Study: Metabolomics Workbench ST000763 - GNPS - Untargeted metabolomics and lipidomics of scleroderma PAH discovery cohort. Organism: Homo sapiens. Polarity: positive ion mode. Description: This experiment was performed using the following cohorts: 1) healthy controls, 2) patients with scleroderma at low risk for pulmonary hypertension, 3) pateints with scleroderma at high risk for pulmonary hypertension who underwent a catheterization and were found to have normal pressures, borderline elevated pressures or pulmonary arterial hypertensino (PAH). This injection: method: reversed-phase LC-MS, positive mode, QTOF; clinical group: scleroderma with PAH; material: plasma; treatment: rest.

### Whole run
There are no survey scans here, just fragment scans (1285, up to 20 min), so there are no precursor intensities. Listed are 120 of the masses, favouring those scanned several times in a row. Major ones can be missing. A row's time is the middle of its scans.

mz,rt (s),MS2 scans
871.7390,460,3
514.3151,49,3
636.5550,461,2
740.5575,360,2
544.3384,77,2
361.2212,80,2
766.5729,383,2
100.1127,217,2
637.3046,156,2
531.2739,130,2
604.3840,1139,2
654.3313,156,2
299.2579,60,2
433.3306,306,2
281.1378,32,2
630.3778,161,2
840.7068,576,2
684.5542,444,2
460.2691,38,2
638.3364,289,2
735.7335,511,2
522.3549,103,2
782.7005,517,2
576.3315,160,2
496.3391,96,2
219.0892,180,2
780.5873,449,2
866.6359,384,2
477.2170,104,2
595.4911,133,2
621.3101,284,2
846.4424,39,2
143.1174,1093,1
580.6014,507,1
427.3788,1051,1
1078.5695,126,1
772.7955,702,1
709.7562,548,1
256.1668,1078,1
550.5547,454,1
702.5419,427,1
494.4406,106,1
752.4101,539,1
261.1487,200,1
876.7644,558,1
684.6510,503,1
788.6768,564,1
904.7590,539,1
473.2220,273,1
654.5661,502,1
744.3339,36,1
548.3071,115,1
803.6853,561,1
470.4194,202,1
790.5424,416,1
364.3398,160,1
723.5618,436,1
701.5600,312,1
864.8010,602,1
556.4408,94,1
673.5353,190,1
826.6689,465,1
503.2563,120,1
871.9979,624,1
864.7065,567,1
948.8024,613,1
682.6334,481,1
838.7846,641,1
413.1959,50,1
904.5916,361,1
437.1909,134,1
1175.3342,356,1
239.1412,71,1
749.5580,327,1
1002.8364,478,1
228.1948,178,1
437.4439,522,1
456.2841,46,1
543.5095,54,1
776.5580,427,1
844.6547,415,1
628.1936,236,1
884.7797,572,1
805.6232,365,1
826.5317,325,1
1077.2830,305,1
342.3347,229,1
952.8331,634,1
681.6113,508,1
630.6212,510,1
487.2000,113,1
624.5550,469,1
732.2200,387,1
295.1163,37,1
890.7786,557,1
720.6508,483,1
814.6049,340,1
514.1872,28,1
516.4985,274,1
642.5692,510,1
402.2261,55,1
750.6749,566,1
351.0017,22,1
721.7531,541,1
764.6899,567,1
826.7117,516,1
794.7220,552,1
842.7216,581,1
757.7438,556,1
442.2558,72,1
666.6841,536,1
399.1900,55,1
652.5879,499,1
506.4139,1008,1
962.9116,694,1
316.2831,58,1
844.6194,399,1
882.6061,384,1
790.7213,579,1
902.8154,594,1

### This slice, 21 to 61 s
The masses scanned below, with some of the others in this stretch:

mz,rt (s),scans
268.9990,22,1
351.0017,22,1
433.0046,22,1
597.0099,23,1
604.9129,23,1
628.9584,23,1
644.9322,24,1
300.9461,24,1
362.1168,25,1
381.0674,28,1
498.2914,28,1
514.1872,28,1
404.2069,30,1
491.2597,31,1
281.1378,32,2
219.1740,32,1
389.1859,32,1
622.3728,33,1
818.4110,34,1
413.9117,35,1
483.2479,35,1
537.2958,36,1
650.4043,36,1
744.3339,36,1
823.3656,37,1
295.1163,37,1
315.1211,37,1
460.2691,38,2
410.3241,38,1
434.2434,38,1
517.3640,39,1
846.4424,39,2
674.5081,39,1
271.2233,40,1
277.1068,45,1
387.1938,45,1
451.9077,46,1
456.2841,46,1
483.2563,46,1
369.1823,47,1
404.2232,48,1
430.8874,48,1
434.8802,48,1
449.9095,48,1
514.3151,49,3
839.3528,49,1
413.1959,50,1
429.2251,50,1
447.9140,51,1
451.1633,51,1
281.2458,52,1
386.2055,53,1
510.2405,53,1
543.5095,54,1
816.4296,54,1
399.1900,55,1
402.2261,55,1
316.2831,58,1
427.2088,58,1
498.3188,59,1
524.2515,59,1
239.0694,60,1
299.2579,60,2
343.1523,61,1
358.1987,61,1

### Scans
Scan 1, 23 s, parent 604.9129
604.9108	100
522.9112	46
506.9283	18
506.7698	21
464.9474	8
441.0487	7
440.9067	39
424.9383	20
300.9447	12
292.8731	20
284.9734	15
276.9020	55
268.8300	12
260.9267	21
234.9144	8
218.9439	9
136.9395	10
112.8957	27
Likely inorganic or metal-containing ion.

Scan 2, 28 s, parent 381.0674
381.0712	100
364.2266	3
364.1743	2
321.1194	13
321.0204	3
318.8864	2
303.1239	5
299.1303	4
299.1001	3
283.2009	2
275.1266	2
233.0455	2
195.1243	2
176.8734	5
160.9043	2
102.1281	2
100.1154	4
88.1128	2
By mass alone: 102.1281 C6H16N+, 88.1128 C5H14N+.

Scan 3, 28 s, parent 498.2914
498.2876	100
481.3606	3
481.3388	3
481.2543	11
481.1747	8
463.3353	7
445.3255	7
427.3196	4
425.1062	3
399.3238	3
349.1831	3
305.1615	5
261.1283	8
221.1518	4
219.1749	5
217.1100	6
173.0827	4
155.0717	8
Unknown.

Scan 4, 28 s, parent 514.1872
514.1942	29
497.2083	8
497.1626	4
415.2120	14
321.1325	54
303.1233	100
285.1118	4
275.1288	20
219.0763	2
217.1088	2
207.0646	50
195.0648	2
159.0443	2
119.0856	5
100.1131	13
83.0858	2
[M+NH4]+ of C23H28O12; a weak lead is mycophenolic acid acyl glucuronide, COc1c(C)c2c(c(O)c1CC=C(C)CCC(=O)OC1OC(C(=O)O)C(O)C(O)C1O)C(=O)OC2 or something close to it. Likely class: Organooxygen compounds.
Peaks:
- m/z 514.1942 C23H32NO12+ precursor
- m/z 321.1325 C17H21O6+
- m/z 303.1233 C17H19O5+
- m/z 285.1118 C17H17O4+
- m/z 275.1288 C16H19O4+
- m/z 207.0646 C11H11O4+
- m/z 119.0856 C9H11+

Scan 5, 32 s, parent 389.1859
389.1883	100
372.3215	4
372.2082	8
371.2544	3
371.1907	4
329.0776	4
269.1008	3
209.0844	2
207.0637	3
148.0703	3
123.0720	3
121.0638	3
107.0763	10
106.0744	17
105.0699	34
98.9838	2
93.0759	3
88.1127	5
Tentative composition C24H25N2O3+.
Peaks:
- m/z 389.1883 C24H25N2O3+ precursor
- m/z 121.0638 C8H9O+
- m/z 105.0699 C8H9+
- m/z 88.1127 C5H14N+

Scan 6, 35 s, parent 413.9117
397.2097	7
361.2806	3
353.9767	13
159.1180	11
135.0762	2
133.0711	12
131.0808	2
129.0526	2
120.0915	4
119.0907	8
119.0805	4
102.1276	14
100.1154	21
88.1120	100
By mass alone: 102.1276 C6H16N+, 88.1120 C5H14N+.

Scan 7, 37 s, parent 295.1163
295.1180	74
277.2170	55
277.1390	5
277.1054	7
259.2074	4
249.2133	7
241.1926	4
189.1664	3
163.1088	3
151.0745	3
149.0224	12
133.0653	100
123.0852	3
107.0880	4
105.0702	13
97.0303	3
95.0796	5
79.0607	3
Ion C15H19O6+, likely [M+H]+ of C15H18O6; structure open. A better scan would help confirm this.
Peaks:
- m/z 295.1180 C15H19O6+ precursor
- m/z 277.1054 C15H17O5+ (loss of H2O)
- m/z 149.0224 C8H5O3+
- m/z 133.0653 C9H9O+
- m/z 105.0702 C8H9+

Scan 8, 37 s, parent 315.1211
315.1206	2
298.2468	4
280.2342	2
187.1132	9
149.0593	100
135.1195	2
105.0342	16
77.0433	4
[M+H]+ of C18H18O5, probably Diethylene glycol dibenzoate, O=C(OCCOCCOC(=O)c1ccccc1)c1ccccc1. A better scan would help confirm this.
Peaks:
- m/z 315.1206 C18H19O5+ precursor
- m/z 149.0593 C9H9O2+ (*CCOC(=O)c1ccccc1)
- m/z 105.0342 C7H5O+ benzoyl
Structure candidates for C18H18O5 [M+H]+, most likely first:
- 0.70 Diethylene glycol dibenzoate, O=C(OCCOCCOC(=O)c1ccccc1)c1ccccc1
- 0.30 not listed

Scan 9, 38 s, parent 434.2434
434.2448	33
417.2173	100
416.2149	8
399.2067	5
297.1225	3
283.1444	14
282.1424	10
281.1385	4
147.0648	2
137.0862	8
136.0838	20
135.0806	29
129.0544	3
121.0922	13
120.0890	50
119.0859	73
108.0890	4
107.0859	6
Tentative composition C26H32N3O3+. A better scan would help confirm this.
Peaks:
- m/z 434.2448 C26H32N3O3+ precursor
- m/z 417.2173 C26H29N2O3+ (loss of NH3)
- m/z 399.2067 C26H27N2O2+ (loss of H2O + NH3)
- m/z 283.1444 C17H19N2O2+
- m/z 135.0806 C9H11O+
- m/z 119.0859 C9H11+
- m/z 107.0859 C8H11+

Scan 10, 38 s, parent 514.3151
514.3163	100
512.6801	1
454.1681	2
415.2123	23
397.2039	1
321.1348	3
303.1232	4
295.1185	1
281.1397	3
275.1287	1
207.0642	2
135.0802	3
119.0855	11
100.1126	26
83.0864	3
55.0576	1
Candidate ion formulas, none certain: C30H44NO6+, score 0.60. Under C30H44NO6+: fragment formulas: 415.2123 C24H31O6+, 321.1348 C17H21O6+, 303.1232 C17H19O5+, 281.1397 C15H21O5+, 207.0642 C11H11O4+, 135.0802 C9H11O+, 119.0855 C9H11+, 100.1126 C6H14N+, 83.0864 C6H11+.

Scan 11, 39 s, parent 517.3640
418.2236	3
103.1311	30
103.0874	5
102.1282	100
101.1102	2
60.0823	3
By mass alone: 103.0874 C4H11N2O+, 102.1282 C6H16N+.

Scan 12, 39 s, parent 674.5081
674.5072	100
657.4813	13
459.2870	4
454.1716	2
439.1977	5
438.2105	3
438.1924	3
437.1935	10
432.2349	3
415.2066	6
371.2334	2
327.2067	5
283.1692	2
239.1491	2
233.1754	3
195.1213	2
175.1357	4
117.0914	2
Precursor loses NH3 to 657.4813. By mass alone: 117.0914 C6H13O2+.

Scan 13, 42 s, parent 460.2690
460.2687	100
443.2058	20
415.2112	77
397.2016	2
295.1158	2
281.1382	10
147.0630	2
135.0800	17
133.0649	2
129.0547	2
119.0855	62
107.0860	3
Tentative composition C26H38NO6+.
Peaks:
- m/z 460.2687 C26H38NO6+ precursor
- m/z 415.2112 C24H31O6+ (loss of C2H7N)
- m/z 281.1382 C15H21O5+
- m/z 135.0800 C9H11O+
- m/z 119.0855 C9H11+

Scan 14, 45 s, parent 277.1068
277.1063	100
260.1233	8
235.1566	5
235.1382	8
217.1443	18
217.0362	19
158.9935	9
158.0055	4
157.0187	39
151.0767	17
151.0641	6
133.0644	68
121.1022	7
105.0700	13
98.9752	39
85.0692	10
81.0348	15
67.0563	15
The ion is C15H17O5+. A better scan would help confirm this.

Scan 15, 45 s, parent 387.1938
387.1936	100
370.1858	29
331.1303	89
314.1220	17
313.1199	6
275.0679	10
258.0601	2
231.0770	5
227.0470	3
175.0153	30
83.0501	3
Tentative composition C21H27N2O5+. A better scan would help confirm this.
Peaks:
- m/z 387.1936 C21H27N2O5+ precursor
- m/z 331.1303 C17H19N2O5+ (loss of C4H8)
- m/z 313.1199 C17H17N2O4+ (loss of C4H10O)
- m/z 231.0770 C12H11N2O3+

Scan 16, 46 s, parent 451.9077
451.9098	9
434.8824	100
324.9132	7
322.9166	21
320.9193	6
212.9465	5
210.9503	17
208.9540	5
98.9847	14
Likely inorganic or metal-containing ion.

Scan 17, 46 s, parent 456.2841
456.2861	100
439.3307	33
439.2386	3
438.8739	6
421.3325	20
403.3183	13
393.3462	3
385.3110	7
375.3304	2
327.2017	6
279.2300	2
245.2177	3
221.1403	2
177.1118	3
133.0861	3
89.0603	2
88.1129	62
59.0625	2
By mass alone: 133.0861 C6H13O3+, 88.1129 C5H14N+.

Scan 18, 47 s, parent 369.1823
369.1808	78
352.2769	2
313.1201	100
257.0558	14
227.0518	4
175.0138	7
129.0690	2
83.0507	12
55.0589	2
Tentative composition C21H25N2O4+. A better scan would help confirm this.

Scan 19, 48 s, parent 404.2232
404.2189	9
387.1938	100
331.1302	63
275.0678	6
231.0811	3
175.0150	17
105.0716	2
Candidate ion formulas, none certain: C18H34N3O5S+, score 0.10.

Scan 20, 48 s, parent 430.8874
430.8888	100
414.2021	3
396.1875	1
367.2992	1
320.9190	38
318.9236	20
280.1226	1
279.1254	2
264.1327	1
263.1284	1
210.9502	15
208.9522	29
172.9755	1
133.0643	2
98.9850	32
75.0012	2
Likely inorganic or metal-containing ion.

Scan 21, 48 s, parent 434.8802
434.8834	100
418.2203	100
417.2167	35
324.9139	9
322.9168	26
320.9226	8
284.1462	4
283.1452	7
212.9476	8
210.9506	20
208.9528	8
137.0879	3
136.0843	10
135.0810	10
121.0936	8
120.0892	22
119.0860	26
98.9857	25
By mass alone: 135.0810 C9H11O+, 119.0860 C9H11+.

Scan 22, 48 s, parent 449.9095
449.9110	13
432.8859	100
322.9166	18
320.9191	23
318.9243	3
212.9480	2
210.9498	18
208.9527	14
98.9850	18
Likely inorganic or metal-containing ion.

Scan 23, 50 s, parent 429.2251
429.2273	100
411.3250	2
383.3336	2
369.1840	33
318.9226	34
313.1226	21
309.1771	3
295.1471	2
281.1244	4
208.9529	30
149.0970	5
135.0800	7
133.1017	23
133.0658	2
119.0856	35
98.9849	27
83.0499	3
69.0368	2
Tentative composition C25H33O6+. A better scan would help confirm this.

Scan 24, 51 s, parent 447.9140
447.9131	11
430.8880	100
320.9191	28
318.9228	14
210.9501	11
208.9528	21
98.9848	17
Likely inorganic or metal-containing ion.

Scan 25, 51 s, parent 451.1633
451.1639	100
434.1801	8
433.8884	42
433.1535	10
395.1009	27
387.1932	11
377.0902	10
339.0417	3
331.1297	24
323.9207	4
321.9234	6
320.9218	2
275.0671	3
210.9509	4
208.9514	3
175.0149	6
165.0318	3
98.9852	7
Precursor loses H2O to 433.1535, C4H8 to 395.1009.

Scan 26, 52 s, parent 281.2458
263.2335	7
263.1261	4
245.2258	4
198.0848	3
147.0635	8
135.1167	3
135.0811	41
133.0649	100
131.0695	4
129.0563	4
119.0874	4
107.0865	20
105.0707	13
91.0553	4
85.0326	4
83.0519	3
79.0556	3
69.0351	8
Tentative composition C18H33O2+. A better scan would help confirm this.

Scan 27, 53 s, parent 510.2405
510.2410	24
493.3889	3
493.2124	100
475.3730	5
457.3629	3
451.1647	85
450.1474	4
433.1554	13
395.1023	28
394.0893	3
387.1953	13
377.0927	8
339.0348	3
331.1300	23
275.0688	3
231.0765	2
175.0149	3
Candidate ion formulas, none certain: C31H32N3O4+, score 0.18. Precursor loses NH3 to 493.2124.

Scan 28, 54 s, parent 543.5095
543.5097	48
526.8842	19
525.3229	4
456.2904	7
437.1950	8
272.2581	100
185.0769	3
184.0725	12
Possibly a dimer of the ion at 272.2581. Candidate ion formulas, none certain: C32H67N2O4+, score 0.40.

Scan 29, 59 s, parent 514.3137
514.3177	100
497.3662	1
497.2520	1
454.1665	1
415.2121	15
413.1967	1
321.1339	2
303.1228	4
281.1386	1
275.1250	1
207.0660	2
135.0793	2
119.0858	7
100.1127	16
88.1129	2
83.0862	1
Candidate ion formulas, none certain: C30H44NO6+, score 0.12. By mass alone: 119.0858 C9H11+, 100.1127 C6H14N+, 88.1129 C5H14N+, 83.0862 C6H11+.

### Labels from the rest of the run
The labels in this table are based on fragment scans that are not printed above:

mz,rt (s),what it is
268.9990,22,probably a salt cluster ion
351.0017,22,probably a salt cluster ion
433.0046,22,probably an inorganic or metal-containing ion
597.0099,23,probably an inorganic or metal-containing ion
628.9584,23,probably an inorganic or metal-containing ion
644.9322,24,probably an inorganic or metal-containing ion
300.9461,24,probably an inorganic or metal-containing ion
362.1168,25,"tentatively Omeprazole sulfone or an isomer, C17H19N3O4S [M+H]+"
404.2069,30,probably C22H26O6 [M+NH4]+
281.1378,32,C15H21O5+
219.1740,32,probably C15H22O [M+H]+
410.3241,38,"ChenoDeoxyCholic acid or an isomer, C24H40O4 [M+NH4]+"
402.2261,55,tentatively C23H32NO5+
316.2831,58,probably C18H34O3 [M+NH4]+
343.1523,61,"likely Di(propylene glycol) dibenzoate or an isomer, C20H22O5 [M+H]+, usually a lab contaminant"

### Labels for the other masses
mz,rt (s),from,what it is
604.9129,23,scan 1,probably an inorganic or metal-containing ion
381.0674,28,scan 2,not assigned
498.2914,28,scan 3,not assigned
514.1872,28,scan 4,"tentatively mycophenolic acid acyl glucuronide or an isomer, C23H28O12 [M+NH4]+"
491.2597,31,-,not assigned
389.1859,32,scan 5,tentatively C24H25N2O3+
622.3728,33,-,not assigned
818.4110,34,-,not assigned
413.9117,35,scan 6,not assigned
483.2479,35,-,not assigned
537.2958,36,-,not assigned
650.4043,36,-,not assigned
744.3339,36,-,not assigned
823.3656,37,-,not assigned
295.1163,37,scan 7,probably C15H18O6 [M+H]+
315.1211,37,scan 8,"likely Diethylene glycol dibenzoate, C18H18O5 [M+H]+, usually a lab contaminant"
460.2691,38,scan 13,tentatively C26H38NO6+
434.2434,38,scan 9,tentatively C26H32N3O3+
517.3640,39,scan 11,not assigned
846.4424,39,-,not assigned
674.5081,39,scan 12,not assigned
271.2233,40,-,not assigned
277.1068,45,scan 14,probably C15H17O5+
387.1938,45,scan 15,tentatively C21H27N2O5+
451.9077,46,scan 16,probably an inorganic or metal-containing ion
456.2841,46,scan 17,not assigned
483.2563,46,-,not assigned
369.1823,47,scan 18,tentatively C21H25N2O4+
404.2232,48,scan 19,not assigned
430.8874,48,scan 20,probably an inorganic or metal-containing ion
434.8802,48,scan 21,not assigned
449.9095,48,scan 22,probably an inorganic or metal-containing ion
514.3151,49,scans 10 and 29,not assigned
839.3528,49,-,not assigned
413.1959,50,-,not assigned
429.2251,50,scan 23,tentatively C25H33O6+
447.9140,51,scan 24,probably an inorganic or metal-containing ion
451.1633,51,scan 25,not assigned
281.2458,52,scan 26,tentatively C18H33O2+
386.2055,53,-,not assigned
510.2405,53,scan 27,not assigned
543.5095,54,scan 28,not assigned
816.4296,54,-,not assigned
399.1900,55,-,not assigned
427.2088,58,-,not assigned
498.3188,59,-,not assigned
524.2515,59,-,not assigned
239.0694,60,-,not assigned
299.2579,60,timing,probably [M+H]+ of the molecule that gives 316.2831 (C18H34O3)
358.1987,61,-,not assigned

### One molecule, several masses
- At 58 s, 2 masses probably come from one molecule, C18H34O3: 316.2831 [M+NH4]+ and 299.2579 [M+H]+.